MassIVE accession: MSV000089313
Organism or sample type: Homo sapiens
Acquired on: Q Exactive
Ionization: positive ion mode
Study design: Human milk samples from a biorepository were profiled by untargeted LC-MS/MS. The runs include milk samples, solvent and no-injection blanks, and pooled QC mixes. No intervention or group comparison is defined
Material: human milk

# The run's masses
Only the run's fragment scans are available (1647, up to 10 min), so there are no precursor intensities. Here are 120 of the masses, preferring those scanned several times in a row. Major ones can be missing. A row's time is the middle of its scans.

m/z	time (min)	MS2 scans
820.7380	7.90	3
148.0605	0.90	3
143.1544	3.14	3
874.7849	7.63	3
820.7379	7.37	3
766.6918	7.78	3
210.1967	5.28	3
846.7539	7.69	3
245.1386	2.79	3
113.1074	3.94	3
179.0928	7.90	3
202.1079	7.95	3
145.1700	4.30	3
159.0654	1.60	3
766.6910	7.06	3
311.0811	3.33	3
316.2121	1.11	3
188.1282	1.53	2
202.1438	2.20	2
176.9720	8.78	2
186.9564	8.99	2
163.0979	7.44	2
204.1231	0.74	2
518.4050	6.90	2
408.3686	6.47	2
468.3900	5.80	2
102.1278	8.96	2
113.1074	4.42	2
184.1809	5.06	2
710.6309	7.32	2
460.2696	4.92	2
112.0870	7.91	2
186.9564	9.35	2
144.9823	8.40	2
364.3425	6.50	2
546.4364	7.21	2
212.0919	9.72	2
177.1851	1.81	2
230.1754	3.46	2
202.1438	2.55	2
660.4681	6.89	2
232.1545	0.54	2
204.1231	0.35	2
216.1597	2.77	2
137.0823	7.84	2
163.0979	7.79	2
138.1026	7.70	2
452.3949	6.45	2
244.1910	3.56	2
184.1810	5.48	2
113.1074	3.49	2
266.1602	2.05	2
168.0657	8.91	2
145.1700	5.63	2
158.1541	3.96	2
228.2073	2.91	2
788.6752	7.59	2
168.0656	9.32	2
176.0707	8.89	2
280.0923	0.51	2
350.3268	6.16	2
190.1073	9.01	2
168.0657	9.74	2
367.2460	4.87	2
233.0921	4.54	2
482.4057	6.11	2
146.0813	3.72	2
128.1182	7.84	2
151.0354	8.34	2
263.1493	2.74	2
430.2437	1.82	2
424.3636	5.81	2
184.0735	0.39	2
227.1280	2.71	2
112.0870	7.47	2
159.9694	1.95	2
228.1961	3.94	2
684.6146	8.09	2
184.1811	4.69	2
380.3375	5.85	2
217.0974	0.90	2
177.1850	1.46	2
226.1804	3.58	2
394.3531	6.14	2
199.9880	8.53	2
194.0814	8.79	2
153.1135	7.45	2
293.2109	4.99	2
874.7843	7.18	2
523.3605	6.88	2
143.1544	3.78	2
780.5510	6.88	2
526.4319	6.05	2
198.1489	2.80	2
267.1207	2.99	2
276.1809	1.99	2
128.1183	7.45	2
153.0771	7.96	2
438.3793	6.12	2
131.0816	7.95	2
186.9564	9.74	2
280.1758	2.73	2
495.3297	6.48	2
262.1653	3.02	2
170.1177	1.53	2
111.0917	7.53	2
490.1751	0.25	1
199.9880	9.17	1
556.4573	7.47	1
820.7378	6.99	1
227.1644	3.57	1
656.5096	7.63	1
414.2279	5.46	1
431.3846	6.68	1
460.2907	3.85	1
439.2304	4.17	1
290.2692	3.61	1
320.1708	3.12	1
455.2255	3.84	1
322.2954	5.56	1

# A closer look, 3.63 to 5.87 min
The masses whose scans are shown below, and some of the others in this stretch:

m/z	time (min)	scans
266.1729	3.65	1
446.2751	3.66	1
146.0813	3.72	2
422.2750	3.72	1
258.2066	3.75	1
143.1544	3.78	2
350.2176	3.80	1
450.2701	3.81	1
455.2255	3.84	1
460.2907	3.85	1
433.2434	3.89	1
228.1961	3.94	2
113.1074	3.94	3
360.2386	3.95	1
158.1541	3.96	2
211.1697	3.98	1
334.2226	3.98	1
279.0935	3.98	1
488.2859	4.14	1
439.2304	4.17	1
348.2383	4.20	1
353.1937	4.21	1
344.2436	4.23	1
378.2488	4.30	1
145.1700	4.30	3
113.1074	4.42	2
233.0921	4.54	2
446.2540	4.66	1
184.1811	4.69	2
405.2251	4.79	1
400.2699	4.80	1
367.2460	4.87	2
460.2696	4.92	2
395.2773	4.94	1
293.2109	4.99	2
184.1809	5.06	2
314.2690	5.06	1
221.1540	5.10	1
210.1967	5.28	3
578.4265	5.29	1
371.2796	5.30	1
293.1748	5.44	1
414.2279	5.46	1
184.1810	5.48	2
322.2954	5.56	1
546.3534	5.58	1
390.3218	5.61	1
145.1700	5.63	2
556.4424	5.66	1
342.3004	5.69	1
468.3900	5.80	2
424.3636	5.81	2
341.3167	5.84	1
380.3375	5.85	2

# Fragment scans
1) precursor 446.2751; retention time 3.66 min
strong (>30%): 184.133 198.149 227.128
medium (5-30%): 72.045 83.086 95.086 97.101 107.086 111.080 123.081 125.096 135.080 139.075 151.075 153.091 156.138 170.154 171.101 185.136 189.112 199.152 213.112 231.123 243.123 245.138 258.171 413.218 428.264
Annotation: The ion is C22H40NO8+. Confidence 0.99.
Peak formulas, by exact mass:
  72.045 C3H6NO+
  83.086 C6H11+
  95.086 C7H11+
  97.101 C7H13+
  107.086 C8H11+
  111.080 C7H11O+
  123.081 C8H11O+
  125.096 C8H13O+
  135.080 C9H11O+
  139.075 C8H11O2+
  151.075 C9H11O2+
  153.091 C9H13O2+
  156.138 C9H18NO+
  170.154 C10H20NO+
  171.101 C9H15O3+
  184.133 C10H18NO2+
  189.112 C9H17O4+
  198.149 C11H20NO2+
  213.112 C11H17O4+
  227.128 C12H19O4+
  231.123 C11H19O5+
  243.123 C12H19O5+
  245.138 C12H21O5+
  258.171 C13H24NO4+ (loss of C9H16O4)
  428.264 C22H38NO7+ (loss of H2O)

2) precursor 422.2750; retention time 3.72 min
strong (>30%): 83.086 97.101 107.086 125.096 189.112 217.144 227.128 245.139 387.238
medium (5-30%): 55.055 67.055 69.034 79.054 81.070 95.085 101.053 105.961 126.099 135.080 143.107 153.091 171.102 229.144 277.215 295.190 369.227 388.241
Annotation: Ion C20H40NO8+, likely [M+NH4]+ of C20H36O8; structure open. Confidence 0.98.
Peak formulas, by exact mass:
  55.055 C4H7+
  67.055 C5H7+
  69.034 C4H5O+
  79.054 C6H7+
  81.070 C6H9+
  83.086 C6H11+
  95.085 C7H11+
  97.101 C7H13+
  107.086 C8H11+
  125.096 C8H13O+
  135.080 C9H11O+
  143.107 C8H15O2+
  153.091 C9H13O2+
  171.102 C9H15O3+
  189.112 C9H17O4+
  217.144 C11H21O4+
  227.128 C12H19O4+
  229.144 C12H21O4+ (loss of C8H19NO4)
  245.139 C12H21O5+ (loss of C8H19NO3)
  295.190 C17H27O4+
  369.227 C20H33O6+ (loss of 2 H2O + NH3)
  387.238 C20H35O7+ (loss of H2O + NH3)

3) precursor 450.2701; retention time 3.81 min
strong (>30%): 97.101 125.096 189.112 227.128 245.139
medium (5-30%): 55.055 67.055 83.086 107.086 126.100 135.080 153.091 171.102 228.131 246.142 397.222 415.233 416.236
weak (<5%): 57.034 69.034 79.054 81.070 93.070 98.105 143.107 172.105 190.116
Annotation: Best ion formula, uncertain: C21H40NO9+.
Peak formulas, by exact mass:
  55.055 C4H7+
  67.055 C5H7+
  69.034 C4H5O+
  83.086 C6H11+
  97.101 C7H13+
  107.086 C8H11+
  125.096 C8H13O+
  135.080 C9H11O+
  143.107 C8H15O2+
  153.091 C9H13O2+
  171.102 C9H15O3+
  189.112 C9H17O4+
  227.128 C12H19O4+
  245.139 C12H21O5+
  397.222 C21H33O7+ (loss of 2 H2O + NH3)
  415.233 C21H35O8+ (loss of H2O + NH3)

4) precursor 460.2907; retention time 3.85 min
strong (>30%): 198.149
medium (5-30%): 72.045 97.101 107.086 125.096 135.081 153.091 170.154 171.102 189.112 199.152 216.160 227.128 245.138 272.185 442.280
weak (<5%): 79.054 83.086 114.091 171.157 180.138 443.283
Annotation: The ion is C23H42NO8+. Confidence 0.99.
Peak formulas, by exact mass:
  72.045 C3H6NO+
  83.086 C6H11+
  97.101 C7H13+
  107.086 C8H11+
  125.096 C8H13O+
  135.081 C9H11O+
  153.091 C9H13O2+
  170.154 C10H20NO+
  171.102 C9H15O3+
  189.112 C9H17O4+
  198.149 C11H20NO2+
  216.160 C11H22NO3+
  227.128 C12H19O4+
  245.138 C12H21O5+
  272.185 C14H26NO4+ (loss of C9H16O4)
  442.280 C23H40NO7+ (loss of H2O)

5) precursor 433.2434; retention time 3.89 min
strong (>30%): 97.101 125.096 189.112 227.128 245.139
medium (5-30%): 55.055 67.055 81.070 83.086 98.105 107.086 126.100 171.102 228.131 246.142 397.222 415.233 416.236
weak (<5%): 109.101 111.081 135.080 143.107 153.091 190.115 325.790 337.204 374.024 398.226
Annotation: Best ion formula, uncertain: C21H37O9+.
Peak formulas, by exact mass:
  55.055 C4H7+
  67.055 C5H7+
  81.070 C6H9+
  83.086 C6H11+
  97.101 C7H13+
  107.086 C8H11+
  125.096 C8H13O+
  135.080 C9H11O+
  153.091 C9H13O2+
  171.102 C9H15O3+
  189.112 C9H17O4+
  227.128 C12H19O4+
  245.139 C12H21O5+ (loss of C9H16O4)
  397.222 C21H33O7+ (loss of 2 H2O)
  415.233 C21H35O8+ (loss of H2O)

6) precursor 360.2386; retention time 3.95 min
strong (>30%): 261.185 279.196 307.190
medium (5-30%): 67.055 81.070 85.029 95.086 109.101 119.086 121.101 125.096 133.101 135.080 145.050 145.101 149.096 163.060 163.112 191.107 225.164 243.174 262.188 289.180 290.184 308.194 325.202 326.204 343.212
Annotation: Ion C18H34NO6+, likely [M+NH4]+ of C18H30O6; structure open. Confidence 0.97.
Peak formulas, by exact mass:
  67.055 C5H7+
  81.070 C6H9+
  85.029 C4H5O2+
  95.086 C7H11+
  109.101 C8H13+
  119.086 C9H11+
  121.101 C9H13+
  125.096 C8H13O+
  133.101 C10H13+
  135.080 C9H11O+
  145.050 C6H9O4+
  145.101 C11H13+
  149.096 C10H13O+
  163.060 C6H11O5+ (loss of C12H23NO)
  163.112 C11H15O+
  191.107 C12H15O2+
  225.164 C17H21+
  243.174 C17H23O+
  261.185 C17H25O2+
  279.196 C17H27O3+
  289.180 C18H25O3+
  307.190 C18H27O4+ (loss of 2 H2O + NH3)
  325.202 C18H29O5+ (loss of H2O + NH3)
  343.212 C18H31O6+ (loss of NH3)

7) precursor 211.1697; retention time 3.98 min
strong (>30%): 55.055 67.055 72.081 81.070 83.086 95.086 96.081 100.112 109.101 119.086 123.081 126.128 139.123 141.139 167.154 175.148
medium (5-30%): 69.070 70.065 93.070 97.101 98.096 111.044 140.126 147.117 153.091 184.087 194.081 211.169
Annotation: Precursor loses 2 H2O to 175.148. Small ions: 167.154 C10H19N2+, 153.091 C9H13O2+, 141.139 C8H17N2+, 139.123 C8H15N2+, 123.081 C8H11O+, 111.044 C6H7O2+, 109.101 C8H13+, 97.101 C7H13+, 95.086 C7H11+, 93.070 C7H9+, 83.086 C6H11+, 81.070 C6H9+, 69.070 C5H9+, 67.055 C5H7+.

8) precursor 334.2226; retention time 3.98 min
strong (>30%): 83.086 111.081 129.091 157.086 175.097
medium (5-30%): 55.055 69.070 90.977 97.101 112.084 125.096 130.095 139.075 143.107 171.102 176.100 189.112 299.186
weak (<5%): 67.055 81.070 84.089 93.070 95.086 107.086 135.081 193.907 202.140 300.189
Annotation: Ion C16H32NO6+, likely [M+NH4]+ of C16H28O6; structure open. Confidence 0.98.
Peak formulas, by exact mass:
  55.055 C4H7+
  67.055 C5H7+
  69.070 C5H9+
  83.086 C6H11+
  95.086 C7H11+
  97.101 C7H13+
  107.086 C8H11+
  111.081 C7H11O+
  125.096 C8H13O+
  129.091 C7H13O2+
  139.075 C8H11O2+
  143.107 C8H15O2+ (loss of C8H17NO4)
  157.086 C8H13O3+ (loss of C8H19NO3)
  171.102 C9H15O3+ (loss of C7H17NO3)
  175.097 C8H15O4+ (loss of C8H17NO2)
  189.112 C9H17O4+ (loss of C7H15NO2)
  299.186 C16H27O5+ (loss of H2O + NH3)

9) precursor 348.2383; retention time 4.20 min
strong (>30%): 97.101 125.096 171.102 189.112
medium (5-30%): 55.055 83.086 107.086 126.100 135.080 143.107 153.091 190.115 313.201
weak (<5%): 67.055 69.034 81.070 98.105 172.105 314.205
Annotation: Ion C17H34NO6+, likely [M+NH4]+ of C17H30O6; structure open. Confidence 0.98.
Peak formulas, by exact mass:
  55.055 C4H7+
  83.086 C6H11+
  97.101 C7H13+
  107.086 C8H11+
  125.096 C8H13O+
  135.080 C9H11O+
  143.107 C8H15O2+
  153.091 C9H13O2+
  171.102 C9H15O3+ (loss of C8H19NO3)
  189.112 C9H17O4+ (loss of C8H17NO2)
  313.201 C17H29O5+ (loss of H2O + NH3)

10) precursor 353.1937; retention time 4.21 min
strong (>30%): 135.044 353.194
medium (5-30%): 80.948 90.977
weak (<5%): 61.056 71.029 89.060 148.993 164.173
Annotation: Appears at about the same time as scan 9, and the two masses fit one molecule, C17H30O6, as [M+NH4]+ there and [M+Na]+ here. That would make the ion C17H30NaO6+.
Peak formulas, by exact mass:
  89.060 C4H9O2+
  135.044 C8H7O2+
  353.194 precursor

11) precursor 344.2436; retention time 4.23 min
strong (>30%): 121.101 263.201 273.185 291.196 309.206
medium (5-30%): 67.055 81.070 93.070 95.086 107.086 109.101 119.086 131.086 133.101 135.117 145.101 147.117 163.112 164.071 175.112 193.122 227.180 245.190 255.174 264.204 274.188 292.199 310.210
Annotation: Ion C18H34NO5+, likely [M+NH4]+ of C18H30O5; structure open. Confidence 0.99.
Peak formulas, by exact mass:
  67.055 C5H7+
  81.070 C6H9+
  93.070 C7H9+
  95.086 C7H11+
  107.086 C8H11+
  109.101 C8H13+
  119.086 C9H11+
  121.101 C9H13+
  131.086 C10H11+
  133.101 C10H13+
  135.117 C10H15+
  145.101 C11H13+
  147.117 C11H15+
  163.112 C11H15O+
  164.071 C9H10NO2+
  175.112 C12H15O+
  227.180 C17H23+
  245.190 C17H25O+
  255.174 C18H23O+
  263.201 C17H27O2+
  273.185 C18H25O2+
  291.196 C18H27O3+ (loss of 2 H2O + NH3)
  309.206 C18H29O4+ (loss of H2O + NH3)

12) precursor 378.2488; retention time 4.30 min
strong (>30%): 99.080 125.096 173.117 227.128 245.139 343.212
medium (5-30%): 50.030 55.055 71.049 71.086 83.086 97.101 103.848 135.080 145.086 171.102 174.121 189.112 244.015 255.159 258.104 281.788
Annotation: Best ion formula, uncertain: C18H36NO7+.
Peak formulas, by exact mass:
  55.055 C4H7+
  71.049 C4H7O+
  71.086 C5H11+
  83.086 C6H11+
  97.101 C7H13+
  99.080 C6H11O+
  125.096 C8H13O+
  135.080 C9H11O+
  145.086 C7H13O3+
  171.102 C9H15O3+
  173.117 C9H17O3+
  189.112 C9H17O4+ (loss of C9H19NO3)
  245.139 C12H21O5+ (loss of C6H15NO2)
  343.212 C18H31O6+ (loss of H2O + NH3)

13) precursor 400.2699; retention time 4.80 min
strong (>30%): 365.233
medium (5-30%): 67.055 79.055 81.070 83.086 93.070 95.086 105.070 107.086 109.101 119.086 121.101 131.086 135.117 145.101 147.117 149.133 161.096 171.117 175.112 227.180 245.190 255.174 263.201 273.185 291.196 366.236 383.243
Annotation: Ion C21H38NO6+, likely [M+NH4]+ of C21H34O6; structure open. Confidence 0.94.
Peak formulas, by exact mass:
  67.055 C5H7+
  79.055 C6H7+
  81.070 C6H9+
  83.086 C6H11+
  93.070 C7H9+
  95.086 C7H11+
  105.070 C8H9+
  107.086 C8H11+
  109.101 C8H13+
  119.086 C9H11+
  121.101 C9H13+
  131.086 C10H11+
  135.117 C10H15+
  145.101 C11H13+
  147.117 C11H15+
  149.133 C11H17+
  161.096 C11H13O+
  171.117 C13H15+
  175.112 C12H15O+
  255.174 C18H23O+
  263.201 C17H27O2+ (loss of C4H11NO4)
  273.185 C18H25O2+
  291.196 C18H27O3+
  365.233 C21H33O5+ (loss of H2O + NH3)
  383.243 C21H35O6+ (loss of NH3)

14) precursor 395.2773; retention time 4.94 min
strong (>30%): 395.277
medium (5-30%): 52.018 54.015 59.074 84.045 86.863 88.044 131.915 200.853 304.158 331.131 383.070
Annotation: The ion is C21H40NaO5+. This ion alone may not settle the call.

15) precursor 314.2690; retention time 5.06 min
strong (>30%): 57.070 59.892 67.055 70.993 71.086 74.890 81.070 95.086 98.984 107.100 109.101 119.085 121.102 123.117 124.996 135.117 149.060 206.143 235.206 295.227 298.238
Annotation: Best ion formula, uncertain: C18H36NO3+. Confidence 0.80.
Peak formulas, by exact mass:
  57.070 C4H9+
  67.055 C5H7+
  71.086 C5H11+
  81.070 C6H9+
  95.086 C7H11+
  109.101 C8H13+
  119.085 C9H11+
  121.102 C9H13+
  123.117 C9H15+ (loss of C9H21NO3)
  135.117 C10H15+
  235.206 C16H27O+
  298.238 C17H32NO3+ (loss of CH4)

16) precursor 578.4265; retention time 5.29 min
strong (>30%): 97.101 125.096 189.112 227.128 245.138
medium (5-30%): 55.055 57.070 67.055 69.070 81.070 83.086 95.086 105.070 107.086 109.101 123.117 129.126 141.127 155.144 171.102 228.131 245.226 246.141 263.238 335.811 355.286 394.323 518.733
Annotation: Ion C30H60NO9+, likely [M+NH4]+ of C30H56O9; structure open. Confidence 0.97.
Peak formulas, by exact mass:
  55.055 C4H7+
  57.070 C4H9+
  67.055 C5H7+
  69.070 C5H9+
  81.070 C6H9+
  83.086 C6H11+
  95.086 C7H11+
  97.101 C7H13+
  105.070 C8H9+
  107.086 C8H11+
  109.101 C8H13+
  123.117 C9H15+
  125.096 C8H13O+
  141.127 C9H17O+
  155.144 C10H19O+
  171.102 C9H15O3+
  189.112 C9H17O4+
  227.128 C12H19O4+
  245.138 C12H21O5+
  245.226 C18H29+
  263.238 C18H31O+

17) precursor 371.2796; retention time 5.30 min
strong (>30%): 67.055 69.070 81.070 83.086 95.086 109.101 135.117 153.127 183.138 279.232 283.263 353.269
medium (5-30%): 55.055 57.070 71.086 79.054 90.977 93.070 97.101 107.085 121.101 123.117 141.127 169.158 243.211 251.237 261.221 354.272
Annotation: The ion is C21H39O5+. Confidence 0.96.
Peak formulas, by exact mass:
  55.055 C4H7+
  57.070 C4H9+
  67.055 C5H7+
  69.070 C5H9+
  71.086 C5H11+
  79.054 C6H7+
  81.070 C6H9+
  83.086 C6H11+
  93.070 C7H9+
  95.086 C7H11+
  97.101 C7H13+
  107.085 C8H11+
  109.101 C8H13+
  121.101 C9H13+
  123.117 C9H15+
  135.117 C10H15+
  141.127 C9H17O+
  153.127 C10H17O+
  169.158 C11H21O+
  183.138 C11H19O2+ (loss of C10H20O3)
  243.211 C18H27+
  251.237 C17H31O+ (loss of C4H8O4)
  261.221 C18H29O+
  279.232 C18H31O2+ (loss of C3H8O3)
  283.263 C18H35O2+ (loss of C3H4O3)
  353.269 C21H37O4+ (loss of H2O)

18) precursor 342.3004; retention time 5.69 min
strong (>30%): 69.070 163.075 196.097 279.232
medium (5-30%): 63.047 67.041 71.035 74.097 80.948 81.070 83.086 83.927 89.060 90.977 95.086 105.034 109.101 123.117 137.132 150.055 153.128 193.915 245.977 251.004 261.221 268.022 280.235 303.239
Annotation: The ion is C20H40NO3+. Confidence 0.95.
Peak formulas, by exact mass:
  69.070 C5H9+
  74.097 C4H12N+
  81.070 C6H9+
  83.086 C6H11+
  95.086 C7H11+
  105.034 C7H5O+
  109.101 C8H13+
  123.117 C9H15+
  137.132 C10H17+
  153.128 C10H17O+ (loss of C10H23NO2)
  261.221 C18H29O+
  279.232 C18H31O2+

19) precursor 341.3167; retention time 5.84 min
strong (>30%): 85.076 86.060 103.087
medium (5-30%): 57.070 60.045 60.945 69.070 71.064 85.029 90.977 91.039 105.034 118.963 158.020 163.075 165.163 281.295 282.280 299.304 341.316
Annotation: Ion C20H41N2O2+, likely [M+H]+ of C20H40N2O2; structure open. Confidence 0.96.
Possible structures for C20H40N2O2 [M+H]+ (probability):
  CCCCCCCCCCCCCCCC(=O)NCCNC(C)=O (in silico), p=0.20
  something else, p=0.80
Peak formulas, by exact mass:
  57.070 C4H9+
  60.045 C2H6NO+
  69.070 C5H9+
  85.029 C4H5O2+
  85.076 C4H9N2+
  86.060 C4H8NO+
  103.087 C4H11N2O+
  105.034 C7H5O+
  165.163 C12H21+ (loss of C8H20N2O2)
  281.295 C18H37N2+ (loss of C2H4O2)
  282.280 C18H36NO+ (loss of C2H5NO)
  341.316 precursor

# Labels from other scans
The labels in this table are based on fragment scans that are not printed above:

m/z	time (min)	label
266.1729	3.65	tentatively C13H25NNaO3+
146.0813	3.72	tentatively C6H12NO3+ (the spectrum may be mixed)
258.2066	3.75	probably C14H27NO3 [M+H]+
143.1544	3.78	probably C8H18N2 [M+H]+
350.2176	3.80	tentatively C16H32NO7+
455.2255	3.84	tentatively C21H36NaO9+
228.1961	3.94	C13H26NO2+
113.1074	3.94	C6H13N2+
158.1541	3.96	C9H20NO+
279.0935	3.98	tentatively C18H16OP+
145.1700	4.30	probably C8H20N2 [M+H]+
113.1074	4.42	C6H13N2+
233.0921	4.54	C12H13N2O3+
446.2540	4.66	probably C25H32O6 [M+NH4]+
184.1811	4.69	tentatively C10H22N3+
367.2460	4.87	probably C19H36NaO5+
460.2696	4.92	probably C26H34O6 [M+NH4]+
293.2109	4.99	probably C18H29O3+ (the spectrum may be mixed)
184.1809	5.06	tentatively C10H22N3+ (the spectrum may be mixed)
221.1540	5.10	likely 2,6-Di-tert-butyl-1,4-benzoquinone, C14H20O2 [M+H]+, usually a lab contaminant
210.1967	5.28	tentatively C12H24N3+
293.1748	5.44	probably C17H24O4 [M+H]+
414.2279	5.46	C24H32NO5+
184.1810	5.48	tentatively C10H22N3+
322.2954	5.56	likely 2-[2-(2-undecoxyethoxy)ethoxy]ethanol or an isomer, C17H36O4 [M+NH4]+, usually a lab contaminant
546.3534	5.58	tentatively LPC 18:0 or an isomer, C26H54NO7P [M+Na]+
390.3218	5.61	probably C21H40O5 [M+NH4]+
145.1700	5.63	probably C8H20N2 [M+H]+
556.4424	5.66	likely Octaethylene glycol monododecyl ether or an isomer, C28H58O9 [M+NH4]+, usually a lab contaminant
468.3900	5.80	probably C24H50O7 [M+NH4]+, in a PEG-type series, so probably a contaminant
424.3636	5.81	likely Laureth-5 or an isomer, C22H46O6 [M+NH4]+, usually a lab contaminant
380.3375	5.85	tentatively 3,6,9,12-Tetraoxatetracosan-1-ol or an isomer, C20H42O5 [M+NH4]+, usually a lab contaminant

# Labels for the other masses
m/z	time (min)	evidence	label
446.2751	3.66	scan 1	C22H40NO8+
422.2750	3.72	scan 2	probably C20H36O8 [M+NH4]+
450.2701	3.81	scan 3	tentatively C21H40NO9+
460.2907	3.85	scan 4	C23H42NO8+
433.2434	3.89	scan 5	tentatively C21H37O9+
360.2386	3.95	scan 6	probably C18H30O6 [M+NH4]+
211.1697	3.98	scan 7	not assigned
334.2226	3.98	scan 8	probably C16H28O6 [M+NH4]+
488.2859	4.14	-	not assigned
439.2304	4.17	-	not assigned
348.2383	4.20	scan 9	probably C17H30O6 [M+NH4]+
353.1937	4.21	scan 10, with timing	probably [M+Na]+ of the molecule that gives 348.2383 (C17H30O6)
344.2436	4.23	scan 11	probably C18H30O5 [M+NH4]+
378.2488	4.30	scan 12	tentatively C18H36NO7+
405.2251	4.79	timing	probably [M+Na]+ of the molecule that gives 400.2699 (C21H34O6)
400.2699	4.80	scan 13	probably C21H34O6 [M+NH4]+
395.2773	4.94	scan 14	probably C21H40NaO5+
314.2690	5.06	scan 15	tentatively C18H36NO3+
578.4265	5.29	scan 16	probably C30H56O9 [M+NH4]+
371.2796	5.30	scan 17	C21H39O5+
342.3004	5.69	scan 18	C20H40NO3+
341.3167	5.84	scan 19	probably C20H40N2O2 [M+H]+

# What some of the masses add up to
- At 4.20 min, 2 masses probably come from one molecule, C17H30O6: 348.2383 [M+NH4]+ and 353.1937 [M+Na]+.
- At 4.80 min, 2 masses probably come from one molecule, C21H34O6: 400.2699 [M+NH4]+ and 405.2251 [M+Na]+.